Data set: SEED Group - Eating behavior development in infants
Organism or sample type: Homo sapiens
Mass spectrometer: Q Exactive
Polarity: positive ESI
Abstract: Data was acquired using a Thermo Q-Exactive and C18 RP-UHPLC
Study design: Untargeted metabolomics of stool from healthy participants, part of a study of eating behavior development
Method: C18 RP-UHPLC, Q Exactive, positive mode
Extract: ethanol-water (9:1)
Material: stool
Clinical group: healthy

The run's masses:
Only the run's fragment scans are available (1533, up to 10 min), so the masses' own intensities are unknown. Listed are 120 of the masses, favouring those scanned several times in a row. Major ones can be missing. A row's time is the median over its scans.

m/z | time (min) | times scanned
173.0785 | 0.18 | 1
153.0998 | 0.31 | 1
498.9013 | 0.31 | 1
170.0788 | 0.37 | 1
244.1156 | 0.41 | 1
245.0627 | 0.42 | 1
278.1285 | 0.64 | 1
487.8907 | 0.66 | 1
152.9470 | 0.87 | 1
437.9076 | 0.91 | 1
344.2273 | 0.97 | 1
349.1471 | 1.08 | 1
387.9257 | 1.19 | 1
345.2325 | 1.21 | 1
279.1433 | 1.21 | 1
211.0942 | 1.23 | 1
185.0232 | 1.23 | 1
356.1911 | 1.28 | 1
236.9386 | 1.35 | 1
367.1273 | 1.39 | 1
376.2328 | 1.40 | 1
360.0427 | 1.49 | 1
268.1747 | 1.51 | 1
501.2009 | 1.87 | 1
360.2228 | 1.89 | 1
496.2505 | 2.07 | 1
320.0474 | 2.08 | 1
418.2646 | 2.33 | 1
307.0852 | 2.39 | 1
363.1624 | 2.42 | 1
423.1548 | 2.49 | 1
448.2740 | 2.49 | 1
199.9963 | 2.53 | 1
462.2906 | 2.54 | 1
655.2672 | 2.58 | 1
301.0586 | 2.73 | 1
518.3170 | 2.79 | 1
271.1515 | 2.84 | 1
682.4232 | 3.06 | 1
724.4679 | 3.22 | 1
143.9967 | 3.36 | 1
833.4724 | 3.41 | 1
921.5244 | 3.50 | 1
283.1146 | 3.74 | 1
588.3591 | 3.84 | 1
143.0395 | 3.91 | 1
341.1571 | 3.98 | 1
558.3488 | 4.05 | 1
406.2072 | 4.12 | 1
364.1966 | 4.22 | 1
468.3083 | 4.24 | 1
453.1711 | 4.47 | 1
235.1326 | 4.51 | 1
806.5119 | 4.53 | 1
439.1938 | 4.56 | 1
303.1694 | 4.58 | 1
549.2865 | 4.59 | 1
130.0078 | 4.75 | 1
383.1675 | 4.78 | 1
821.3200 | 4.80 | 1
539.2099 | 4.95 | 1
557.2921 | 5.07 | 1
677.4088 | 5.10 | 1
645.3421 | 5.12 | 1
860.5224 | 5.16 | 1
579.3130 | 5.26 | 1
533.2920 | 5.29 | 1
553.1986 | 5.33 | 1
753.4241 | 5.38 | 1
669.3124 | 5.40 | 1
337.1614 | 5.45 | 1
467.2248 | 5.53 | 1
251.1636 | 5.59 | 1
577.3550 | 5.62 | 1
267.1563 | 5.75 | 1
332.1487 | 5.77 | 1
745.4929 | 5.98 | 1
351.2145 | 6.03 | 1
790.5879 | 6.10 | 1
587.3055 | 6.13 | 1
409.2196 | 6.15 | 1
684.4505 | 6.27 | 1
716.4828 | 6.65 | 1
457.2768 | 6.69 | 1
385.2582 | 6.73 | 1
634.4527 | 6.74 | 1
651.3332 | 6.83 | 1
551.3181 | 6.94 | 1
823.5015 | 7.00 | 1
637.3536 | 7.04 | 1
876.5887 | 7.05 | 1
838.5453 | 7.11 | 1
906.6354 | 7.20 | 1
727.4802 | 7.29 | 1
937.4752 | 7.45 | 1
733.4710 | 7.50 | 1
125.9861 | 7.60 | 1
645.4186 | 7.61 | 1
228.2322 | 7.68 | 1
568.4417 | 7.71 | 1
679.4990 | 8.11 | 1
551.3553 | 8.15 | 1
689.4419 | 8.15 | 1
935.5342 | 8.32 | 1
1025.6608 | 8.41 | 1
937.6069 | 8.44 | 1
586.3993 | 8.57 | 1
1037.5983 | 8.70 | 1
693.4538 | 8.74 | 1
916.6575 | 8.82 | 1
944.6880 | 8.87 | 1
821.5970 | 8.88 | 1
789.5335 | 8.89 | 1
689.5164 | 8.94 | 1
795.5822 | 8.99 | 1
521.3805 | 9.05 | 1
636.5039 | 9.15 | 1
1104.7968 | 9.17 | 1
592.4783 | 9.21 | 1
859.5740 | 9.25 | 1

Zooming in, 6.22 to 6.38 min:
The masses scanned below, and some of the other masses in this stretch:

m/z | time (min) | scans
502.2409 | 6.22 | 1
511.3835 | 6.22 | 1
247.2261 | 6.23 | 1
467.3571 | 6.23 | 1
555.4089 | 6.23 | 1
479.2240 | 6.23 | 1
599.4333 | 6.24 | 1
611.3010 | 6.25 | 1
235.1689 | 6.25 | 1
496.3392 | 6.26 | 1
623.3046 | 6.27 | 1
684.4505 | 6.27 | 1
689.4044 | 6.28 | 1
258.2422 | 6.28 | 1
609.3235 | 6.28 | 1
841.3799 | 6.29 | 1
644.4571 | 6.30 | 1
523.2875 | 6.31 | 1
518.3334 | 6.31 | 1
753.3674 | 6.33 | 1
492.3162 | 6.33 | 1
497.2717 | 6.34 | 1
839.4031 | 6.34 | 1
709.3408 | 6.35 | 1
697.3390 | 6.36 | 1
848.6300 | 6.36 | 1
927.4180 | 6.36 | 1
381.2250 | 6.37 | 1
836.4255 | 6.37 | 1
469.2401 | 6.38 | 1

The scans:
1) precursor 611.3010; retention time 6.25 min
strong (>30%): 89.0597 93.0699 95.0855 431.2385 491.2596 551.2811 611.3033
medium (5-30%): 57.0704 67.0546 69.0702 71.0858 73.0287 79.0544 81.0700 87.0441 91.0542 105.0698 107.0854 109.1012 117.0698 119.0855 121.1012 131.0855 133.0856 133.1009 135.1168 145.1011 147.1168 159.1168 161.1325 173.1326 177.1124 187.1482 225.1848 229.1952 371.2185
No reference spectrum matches. No confident formula. Mass differences fit C2H4O2 to 551.2811, C6H12O6 to 431.2385. Low-mass fragments fit 173.1326 C13H17+, 161.1325 C12H17+, 159.1168 C12H15+, 147.1168 C11H15+, 145.1011 C11H13+, 135.1168 C10H15+, 131.0855 C10H11+, 121.1012 C9H13+, 119.0855 C9H11+, 117.0698 C9H9+, 109.1012 C8H13+, 107.0854 C8H11+, 105.0698 C8H9+, 95.0855 C7H11+, 93.0699 C7H9+, 91.0542 C7H7+, 89.0597 C4H9O2+, 87.0441 C4H7O2+, 81.0700 C6H9+, 79.0544 C6H7+, 73.0287 C3H5O2+, 71.0858 C5H11+, 69.0702 C5H9+, 67.0546 C5H7+, 57.0704 C4H9+. Commonly read as 91.0542 (benzyl or tropylium), 89.0597 (polyethylene glycol unit), though other structures fit.

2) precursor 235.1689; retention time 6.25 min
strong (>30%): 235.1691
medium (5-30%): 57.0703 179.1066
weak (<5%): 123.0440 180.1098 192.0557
[M+H]+ of C15H22O2, probably 3,5-Ditert-butyl-4-hydroxybenzaldehyde, CC(C)(C)c1cc(C=O)cc(C(C)(C)C)c1O. (p = 0.88).
Assigned peaks:
  235.1691 precursor
  179.1066 C11H15O2+ from *c1cc(C=O)cc(C(C)(C)C)c1O
  123.0440 C7H7O2+ (loss of C8H16)
  57.0703 C4H9+ from *C(C)(C)C
Structure candidates for C15H22O2 [M+H]+, most likely first:
  3,5-Ditert-butyl-4-hydroxybenzaldehyde, CC(C)(C)c1cc(C=O)cc(C(C)(C)C)c1O 0.88
  3,5-Di-tert-butylsalicylaldehyde, CC(C)(C)c1cc(C=O)c(O)c(C(C)(C)C)c1 0.06
  other 0.06

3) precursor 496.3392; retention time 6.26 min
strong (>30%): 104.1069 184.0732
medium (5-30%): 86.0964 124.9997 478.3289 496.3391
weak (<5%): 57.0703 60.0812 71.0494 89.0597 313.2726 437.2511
lysophosphatidylcholine; LPC 16:0; C24H50NO7P; [M+H]+. The spectrum gives chain length, not branching or attachment site.
Assigned peaks:
  496.3391 precursor
  478.3289 C24H49NO6P+ (loss of H2O)
  184.0732 C5H15NO4P+
  124.9997 C2H6O4P+
  104.1069 C5H14NO+
  86.0964 C5H12N+
  60.0812 C3H10N+

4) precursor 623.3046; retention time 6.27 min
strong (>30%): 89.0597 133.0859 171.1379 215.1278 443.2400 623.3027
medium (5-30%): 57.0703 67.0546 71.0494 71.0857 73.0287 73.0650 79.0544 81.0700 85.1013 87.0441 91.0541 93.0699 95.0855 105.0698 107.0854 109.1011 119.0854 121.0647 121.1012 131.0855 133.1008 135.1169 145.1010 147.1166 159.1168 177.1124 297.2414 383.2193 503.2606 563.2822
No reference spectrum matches. Candidate ion formulas, none certain: C30H48NaO12+ 0.14. Mass differences fit C2H4O2 to 563.2822, C6H12O6 to 443.2400. Low-mass fragments fit 171.1379 C10H19O2+, 159.1168 C12H15+, 147.1166 C11H15+, 145.1010 C11H13+, 135.1169 C10H15+, 131.0855 C10H11+, 121.1012 C9H13+, 121.0647 C8H9O+, 119.0854 C9H11+, 109.1011 C8H13+, 107.0854 C8H11+, 105.0698 C8H9+, 95.0855 C7H11+, 93.0699 C7H9+, 91.0541 C7H7+, 89.0597 C4H9O2+, 87.0441 C4H7O2+, 85.1013 C6H13+, 81.0700 C6H9+, 79.0544 C6H7+, 73.0650 C4H9O+, 73.0287 C3H5O2+, 71.0857 C5H11+, 71.0494 C4H7O+, 67.0546 C5H7+, 57.0703 C4H9+. Commonly read as 89.0597 (polyethylene glycol unit), though other structures fit.

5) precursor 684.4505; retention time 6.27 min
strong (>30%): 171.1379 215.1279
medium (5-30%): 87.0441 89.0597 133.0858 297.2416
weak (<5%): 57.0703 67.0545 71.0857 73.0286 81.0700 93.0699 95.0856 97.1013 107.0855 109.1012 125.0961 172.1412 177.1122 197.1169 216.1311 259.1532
Tentative composition C31H67NNaO13+. Another ion of the same compound would help confirm this. (p = 0.82).
Assigned peaks:
  297.2416 C18H33O3+
  215.1279 C11H19O4+
  171.1379 C10H19O2+
  89.0597 C4H9O2+
  87.0441 C4H7O2+
  57.0703 C4H9+

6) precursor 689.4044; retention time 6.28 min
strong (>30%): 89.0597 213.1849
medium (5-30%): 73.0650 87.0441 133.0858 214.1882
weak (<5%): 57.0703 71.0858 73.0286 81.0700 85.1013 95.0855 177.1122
[2M+H]+ of C21H28O4; a weak lead is 11-Nor-9-carboxy-.DELTA.9-THC, CCCCCc1cc(O)c2c(c1)OC(C)(C)C1CCC(C(=O)O)=CC21 or something close to it. Another ion of the same compound would help confirm this. (p = 0.60).
Assigned peaks:
  213.1849 C13H25O2+
  87.0441 C4H7O2+
  73.0650 C4H9O+

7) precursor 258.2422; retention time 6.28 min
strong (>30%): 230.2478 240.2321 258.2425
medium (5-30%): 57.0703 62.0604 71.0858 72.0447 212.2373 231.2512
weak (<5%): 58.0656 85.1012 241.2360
Likely formula C15H31NO2 ([M+H]+, ion C15H32NO2+). (p = 0.93). Class: Carboxylic acids and derivatives.
Assigned peaks:
  258.2425 precursor
  240.2321 C15H30NO+ (loss of H2O)
  230.2478 C14H32NO+ (loss of CO)
  212.2373 C14H30N+ (loss of CH2O2)
  72.0447 C3H6NO+ (loss of C12H26O)
  71.0858 C5H11+ (loss of C10H21NO2)
  62.0604 C2H8NO+ (loss of C13H24O)
  57.0703 C4H9+
Structure candidates for C15H31NO2 [M+H]+, most likely first:
  CCCCCCCCCCCCN(C=O)CCO (in silico) 0.20
  other 0.80

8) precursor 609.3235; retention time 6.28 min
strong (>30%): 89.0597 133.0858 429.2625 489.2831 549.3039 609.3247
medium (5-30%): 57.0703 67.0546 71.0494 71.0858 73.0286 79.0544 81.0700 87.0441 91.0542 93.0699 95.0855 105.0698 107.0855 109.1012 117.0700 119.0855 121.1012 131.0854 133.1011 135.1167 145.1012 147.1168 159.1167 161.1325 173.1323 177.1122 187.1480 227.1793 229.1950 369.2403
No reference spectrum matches. Candidate ion formulas, none certain: C30H50NaO11+ 0.23. Mass differences fit C2H4O2 to 549.3039. Low-mass fragments fit 173.1323 C13H17+, 161.1325 C12H17+, 159.1167 C12H15+, 147.1168 C11H15+, 145.1012 C11H13+, 135.1167 C10H15+, 131.0854 C10H11+, 121.1012 C9H13+, 119.0855 C9H11+, 117.0700 C9H9+, 109.1012 C8H13+, 107.0855 C8H11+, 105.0698 C8H9+, 95.0855 C7H11+, 93.0699 C7H9+, 91.0542 C7H7+, 89.0597 C4H9O2+, 87.0441 C4H7O2+, 81.0700 C6H9+, 79.0544 C6H7+, 73.0286 C3H5O2+, 71.0858 C5H11+, 71.0494 C4H7O+, 67.0546 C5H7+, 57.0703 C4H9+. Commonly read as 91.0542 (benzyl or tropylium), 89.0597 (polyethylene glycol unit), though other structures fit.

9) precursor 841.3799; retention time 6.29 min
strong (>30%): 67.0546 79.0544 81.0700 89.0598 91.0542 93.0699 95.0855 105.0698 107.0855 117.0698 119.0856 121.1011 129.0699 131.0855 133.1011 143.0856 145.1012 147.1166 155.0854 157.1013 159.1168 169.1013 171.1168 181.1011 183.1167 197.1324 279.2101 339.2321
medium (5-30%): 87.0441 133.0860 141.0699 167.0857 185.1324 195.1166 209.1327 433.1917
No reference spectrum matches. No confident formula. Low-mass fragments fit 171.1168 C13H15+, 169.1013 C13H13+, 159.1168 C12H15+, 157.1013 C12H13+, 155.0854 C12H11+, 147.1166 C11H15+, 145.1012 C11H13+, 143.0856 C11H11+, 141.0699 C11H9+, 131.0855 C10H11+, 129.0699 C10H9+, 121.1011 C9H13+, 119.0856 C9H11+, 117.0698 C9H9+, 107.0855 C8H11+, 105.0698 C8H9+, 95.0855 C7H11+, 93.0699 C7H9+, 91.0542 C7H7+, 89.0598 C4H9O2+, 87.0441 C4H7O2+, 81.0700 C6H9+, 79.0544 C6H7+, 67.0546 C5H7+. Commonly read as 91.0542 (benzyl or tropylium), 89.0598 (polyethylene glycol unit), though other structures fit.

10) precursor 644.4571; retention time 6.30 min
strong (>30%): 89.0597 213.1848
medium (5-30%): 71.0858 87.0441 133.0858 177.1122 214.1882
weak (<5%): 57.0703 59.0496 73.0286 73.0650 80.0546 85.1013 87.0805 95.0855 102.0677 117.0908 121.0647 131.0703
Likely formula C31H62O12 ([M+NH4]+, ion C31H66NO12+). (p = 0.89). Class: Fatty Acyls.
Assigned peaks:
  213.1848 C13H25O2+
  177.1122 C8H17O4+
  89.0597 C4H9O2+
  87.0441 C4H7O2+
  73.0286 C3H5O2+
  71.0858 C5H11+
  57.0703 C4H9+
Structure candidates for C31H62O12 [M+NH4]+, most likely first:
  CCCCCCCCCCC(=O)OCCOCCOCCOCCOCCOCCOCCOCCOCCOCCO (in silico) 0.20
  other 0.80

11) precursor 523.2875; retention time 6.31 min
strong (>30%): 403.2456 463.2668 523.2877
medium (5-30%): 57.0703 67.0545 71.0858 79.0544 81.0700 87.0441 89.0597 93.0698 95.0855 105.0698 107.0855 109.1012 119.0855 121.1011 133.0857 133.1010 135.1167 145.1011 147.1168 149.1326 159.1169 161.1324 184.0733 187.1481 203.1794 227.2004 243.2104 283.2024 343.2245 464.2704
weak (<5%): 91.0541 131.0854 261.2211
Likely formula C26H44O9 ([M+Na]+, ion C26H44NaO9+). (p = 0.88).
Assigned peaks:
  523.2877 precursor
  463.2668 C24H40NaO7+ (loss of C2H4O2)
  403.2456 C22H36NaO5+ (loss of C4H8O4)
  343.2245 C20H32NaO3+ (loss of C6H12O6)
  283.2024 C18H28NaO+
  261.2211 C18H29O+
  243.2104 C18H27+
  227.2004 C14H27O2+
  203.1794 C15H23+
  187.1481 C14H19+
  161.1324 C12H17+
  159.1169 C12H15+
  149.1326 C11H17+
  147.1168 C11H15+
  145.1011 C11H13+
  135.1167 C10H15+
  131.0854 C10H11+
  121.1011 C9H13+
  119.0855 C9H11+
  109.1012 C8H13+
  107.0855 C8H11+
  105.0698 C8H9+
  95.0855 C7H11+
  93.0698 C7H9+
  91.0541 C7H7+
  89.0597 C4H9O2+
  87.0441 C4H7O2+
  81.0700 C6H9+
  79.0544 C6H7+
  71.0858 C5H11+
  67.0545 C5H7+
  57.0703 C4H9+

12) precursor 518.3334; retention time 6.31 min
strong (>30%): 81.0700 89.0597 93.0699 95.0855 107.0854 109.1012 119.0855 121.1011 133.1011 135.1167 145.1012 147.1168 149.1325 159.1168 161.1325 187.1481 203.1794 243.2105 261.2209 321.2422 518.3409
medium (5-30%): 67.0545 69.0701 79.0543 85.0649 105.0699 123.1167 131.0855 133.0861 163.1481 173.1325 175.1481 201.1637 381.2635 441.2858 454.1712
Elutes with scan 11, and the two masses fit one molecule, C26H44O9, as [M+Na]+ there and [M+NH4]+ here. The ion is then C26H48NO9+.
Assigned peaks:
  441.2858 C24H41O7+ (loss of C2H7NO2)
  381.2635 C22H37O5+ (loss of C4H11NO4)
  321.2422 C20H33O3+ (loss of C6H15NO6)
  261.2209 C18H29O+
  243.2105 C18H27+
  203.1794 C15H23+
  201.1637 C15H21+
  187.1481 C14H19+
  175.1481 C13H19+
  173.1325 C13H17+
  163.1481 C12H19+
  161.1325 C12H17+
  159.1168 C12H15+
  149.1325 C11H17+
  147.1168 C11H15+
  145.1012 C11H13+
  135.1167 C10H15+
  131.0855 C10H11+
  123.1167 C9H15+
  121.1011 C9H13+
  119.0855 C9H11+
  109.1012 C8H13+
  107.0854 C8H11+
  105.0699 C8H9+
  95.0855 C7H11+
  93.0699 C7H9+
  89.0597 C4H9O2+
  85.0649 C5H9O+
  81.0700 C6H9+
  79.0543 C6H7+
  69.0701 C5H9+
  67.0545 C5H7+

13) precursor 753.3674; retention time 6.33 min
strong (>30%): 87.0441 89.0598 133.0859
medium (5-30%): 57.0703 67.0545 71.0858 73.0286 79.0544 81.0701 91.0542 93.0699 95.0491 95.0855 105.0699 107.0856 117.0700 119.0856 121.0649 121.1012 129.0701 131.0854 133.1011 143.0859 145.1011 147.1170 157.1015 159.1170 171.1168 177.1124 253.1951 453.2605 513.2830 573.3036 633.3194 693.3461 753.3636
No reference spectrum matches. Candidate ion formulas, none certain: C38H57O15+ 0.36. Mass differences fit C2H4O2 to 693.3461, C6H12O6 to 573.3036. Low-mass fragments fit 171.1168 C13H15+, 159.1170 C12H15+, 157.1015 C12H13+, 147.1170 C11H15+, 145.1011 C11H13+, 143.0859 C11H11+, 131.0854 C10H11+, 129.0701 C10H9+, 121.1012 C9H13+, 121.0649 C8H9O+, 119.0856 C9H11+, 117.0700 C9H9+, 107.0856 C8H11+, 105.0699 C8H9+, 95.0855 C7H11+, 95.0491 C6H7O+, 93.0699 C7H9+, 91.0542 C7H7+, 89.0598 C4H9O2+, 87.0441 C4H7O2+, 81.0701 C6H9+, 79.0544 C6H7+, 73.0286 C3H5O2+, 71.0858 C5H11+, 67.0545 C5H7+, 57.0703 C4H9+. Commonly read as 91.0542 (benzyl or tropylium), 89.0598 (polyethylene glycol unit), though other structures fit.

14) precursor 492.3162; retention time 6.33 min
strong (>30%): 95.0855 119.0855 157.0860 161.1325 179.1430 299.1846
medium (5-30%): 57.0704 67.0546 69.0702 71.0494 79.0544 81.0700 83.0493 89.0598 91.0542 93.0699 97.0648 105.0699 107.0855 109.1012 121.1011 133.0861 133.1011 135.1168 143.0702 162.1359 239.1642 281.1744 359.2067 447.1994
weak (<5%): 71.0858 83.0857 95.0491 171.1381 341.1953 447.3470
Likely formula C24H42O9 ([M+NH4]+, ion C24H46NO9+). (p = 0.96).
Assigned peaks:
  359.2067 C18H31O7+ (loss of C6H15NO2)
  299.1846 C16H27O5+ (loss of C8H19NO4)
  239.1642 C14H23O3+
  179.1430 C12H19O+
  171.1381 C10H19O2+
  161.1325 C12H17+
  157.0860 C8H13O3+
  143.0702 C7H11O3+
  135.1168 C10H15+
  121.1011 C9H13+
  119.0855 C9H11+
  109.1012 C8H13+
  107.0855 C8H11+
  105.0699 C8H9+
  97.0648 C6H9O+
  95.0855 C7H11+
  95.0491 C6H7O+
  93.0699 C7H9+
  91.0542 C7H7+
  89.0598 C4H9O2+
  83.0857 C6H11+
  83.0493 C5H7O+
  81.0700 C6H9+
  79.0544 C6H7+
  71.0858 C5H11+
  71.0494 C4H7O+
  69.0702 C5H9+
  67.0546 C5H7+
  57.0704 C4H9+

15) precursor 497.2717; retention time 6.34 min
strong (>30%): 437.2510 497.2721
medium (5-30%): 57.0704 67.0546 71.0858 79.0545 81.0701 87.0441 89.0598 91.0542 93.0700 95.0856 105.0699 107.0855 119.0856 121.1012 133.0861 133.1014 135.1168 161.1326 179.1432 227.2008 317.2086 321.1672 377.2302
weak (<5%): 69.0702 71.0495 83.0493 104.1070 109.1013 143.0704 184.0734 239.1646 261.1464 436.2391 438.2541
Comes out with scan 14, and the two masses fit one molecule, C24H42O9, as [M+NH4]+ there and [M+Na]+ here. That would make the ion C24H42NaO9+.
Assigned peaks:
  497.2721 precursor
  437.2510 C22H38NaO7+ (loss of C2H4O2)
  377.2302 C20H34NaO5+ (loss of C4H8O4)
  321.1672 C16H26NaO5+ (loss of C8H16O4)
  317.2086 C18H30NaO3+ (loss of C6H12O6)
  261.1464 C14H22NaO3+
  239.1646 C14H23O3+
  227.2008 C14H27O2+
  179.1432 C12H19O+
  161.1326 C12H17+
  143.0704 C7H11O3+
  135.1168 C10H15+
  121.1012 C9H13+
  119.0856 C9H11+
  109.1013 C8H13+
  107.0855 C8H11+
  105.0699 C8H9+
  95.0856 C7H11+
  93.0700 C7H9+
  91.0542 C7H7+
  89.0598 C4H9O2+
  87.0441 C4H7O2+
  83.0493 C5H7O+
  81.0701 C6H9+
  79.0545 C6H7+
  71.0858 C5H11+
  71.0495 C4H7O+
  69.0702 C5H9+
  67.0546 C5H7+
  57.0704 C4H9+

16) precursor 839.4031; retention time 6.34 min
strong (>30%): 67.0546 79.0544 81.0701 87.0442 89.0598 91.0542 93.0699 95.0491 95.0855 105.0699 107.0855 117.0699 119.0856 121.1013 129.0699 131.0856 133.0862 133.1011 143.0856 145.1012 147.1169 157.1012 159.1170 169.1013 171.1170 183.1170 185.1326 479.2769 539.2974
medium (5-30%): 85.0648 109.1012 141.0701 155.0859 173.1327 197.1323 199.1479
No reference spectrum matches. No confident formula. Low-mass fragments fit 173.1327 C13H17+, 171.1170 C13H15+, 169.1013 C13H13+, 159.1170 C12H15+, 157.1012 C12H13+, 155.0859 C12H11+, 147.1169 C11H15+, 145.1012 C11H13+, 143.0856 C11H11+, 141.0701 C11H9+, 131.0856 C10H11+, 129.0699 C10H9+, 121.1013 C9H13+, 119.0856 C9H11+, 117.0699 C9H9+, 109.1012 C8H13+, 107.0855 C8H11+, 105.0699 C8H9+, 95.0855 C7H11+, 95.0491 C6H7O+, 93.0699 C7H9+, 91.0542 C7H7+, 89.0598 C4H9O2+, 87.0442 C4H7O2+, 85.0648 C5H9O+, 81.0701 C6H9+, 79.0544 C6H7+, 67.0546 C5H7+. Commonly read as 91.0542 (benzyl or tropylium), 89.0598 (polyethylene glycol unit), though other structures fit.

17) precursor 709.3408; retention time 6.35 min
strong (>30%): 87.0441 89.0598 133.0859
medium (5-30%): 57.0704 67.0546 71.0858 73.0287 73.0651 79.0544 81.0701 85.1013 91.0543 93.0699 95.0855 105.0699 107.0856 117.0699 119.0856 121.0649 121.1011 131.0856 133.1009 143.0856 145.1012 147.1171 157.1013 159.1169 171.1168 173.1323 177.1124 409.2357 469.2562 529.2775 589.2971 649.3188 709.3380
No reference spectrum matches. Candidate ion formulas, none certain: C29H58O17P+ 0.23; C34H54NaO14+ 0.09. Mass differences fit C2H4O2 to 649.3188, C6H12O6 to 529.2775. Low-mass fragments fit 173.1323 C13H17+, 171.1168 C13H15+, 159.1169 C12H15+, 157.1013 C12H13+, 147.1171 C11H15+, 145.1012 C11H13+, 143.0856 C11H11+, 131.0856 C10H11+, 121.1011 C9H13+, 121.0649 C8H9O+, 119.0856 C9H11+, 117.0699 C9H9+, 107.0856 C8H11+, 105.0699 C8H9+, 95.0855 C7H11+, 93.0699 C7H9+, 91.0543 C7H7+, 89.0598 C4H9O2+, 87.0441 C4H7O2+, 85.1013 C6H13+, 81.0701 C6H9+, 79.0544 C6H7+, 73.0651 C4H9O+, 73.0287 C3H5O2+, 71.0858 C5H11+, 67.0546 C5H7+, 57.0704 C4H9+. Commonly read as 89.0598 (polyethylene glycol unit), though other structures fit.

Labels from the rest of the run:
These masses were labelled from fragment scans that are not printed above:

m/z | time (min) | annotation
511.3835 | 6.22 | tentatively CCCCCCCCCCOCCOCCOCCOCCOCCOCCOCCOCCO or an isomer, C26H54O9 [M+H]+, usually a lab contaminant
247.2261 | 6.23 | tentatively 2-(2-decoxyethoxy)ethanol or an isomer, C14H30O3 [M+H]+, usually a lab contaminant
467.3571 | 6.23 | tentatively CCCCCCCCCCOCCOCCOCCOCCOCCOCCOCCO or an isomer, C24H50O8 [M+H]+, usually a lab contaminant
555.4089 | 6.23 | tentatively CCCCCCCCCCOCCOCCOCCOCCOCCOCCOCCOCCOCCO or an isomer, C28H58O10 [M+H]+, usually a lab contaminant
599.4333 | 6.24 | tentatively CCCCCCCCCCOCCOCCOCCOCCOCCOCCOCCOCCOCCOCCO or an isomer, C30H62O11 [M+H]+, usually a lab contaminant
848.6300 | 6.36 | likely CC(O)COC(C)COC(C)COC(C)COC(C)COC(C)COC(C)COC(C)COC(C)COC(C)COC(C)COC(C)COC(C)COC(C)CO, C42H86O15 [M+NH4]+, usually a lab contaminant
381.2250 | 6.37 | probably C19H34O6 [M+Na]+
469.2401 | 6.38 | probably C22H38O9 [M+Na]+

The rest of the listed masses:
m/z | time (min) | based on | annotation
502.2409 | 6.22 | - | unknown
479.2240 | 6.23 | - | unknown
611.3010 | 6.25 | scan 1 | unknown
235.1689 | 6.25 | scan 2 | likely 3,5-Ditert-butyl-4-hydroxybenzaldehyde, C15H22O2 [M+H]+, usually a lab contaminant
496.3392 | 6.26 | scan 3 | LPC 16:0, C24H50NO7P [M+H]+
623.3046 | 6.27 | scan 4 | unknown
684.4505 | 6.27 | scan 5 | tentatively C31H67NNaO13+
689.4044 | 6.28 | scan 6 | tentatively 11-Nor-9-carboxy-.DELTA.9-THC or an isomer, C21H28O4 [2M+H]+
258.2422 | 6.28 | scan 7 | probably C15H31NO2 [M+H]+
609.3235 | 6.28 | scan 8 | unknown
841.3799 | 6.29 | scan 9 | unknown
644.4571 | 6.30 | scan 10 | probably C31H62O12 [M+NH4]+
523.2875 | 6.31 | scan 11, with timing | probably [M+Na]+ of the molecule that gives 518.3334 (C26H44O9)
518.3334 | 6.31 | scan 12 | probably C26H44O9 [M+NH4]+
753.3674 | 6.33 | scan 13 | unknown
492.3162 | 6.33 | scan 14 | probably C24H42O9 [M+NH4]+
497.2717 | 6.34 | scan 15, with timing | probably [M+Na]+ of the molecule that gives 492.3162 (C24H42O9)
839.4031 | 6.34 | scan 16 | unknown
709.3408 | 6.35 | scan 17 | unknown
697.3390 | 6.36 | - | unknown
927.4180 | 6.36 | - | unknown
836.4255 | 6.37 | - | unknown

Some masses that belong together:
- At 6.31 min, 2 masses probably come from one molecule, C26H44O9: 518.3334 [M+NH4]+ and 523.2875 [M+Na]+.
- At 6.33 min, 2 masses probably come from one molecule, C24H42O9: 492.3162 [M+NH4]+ and 497.2717 [M+Na]+.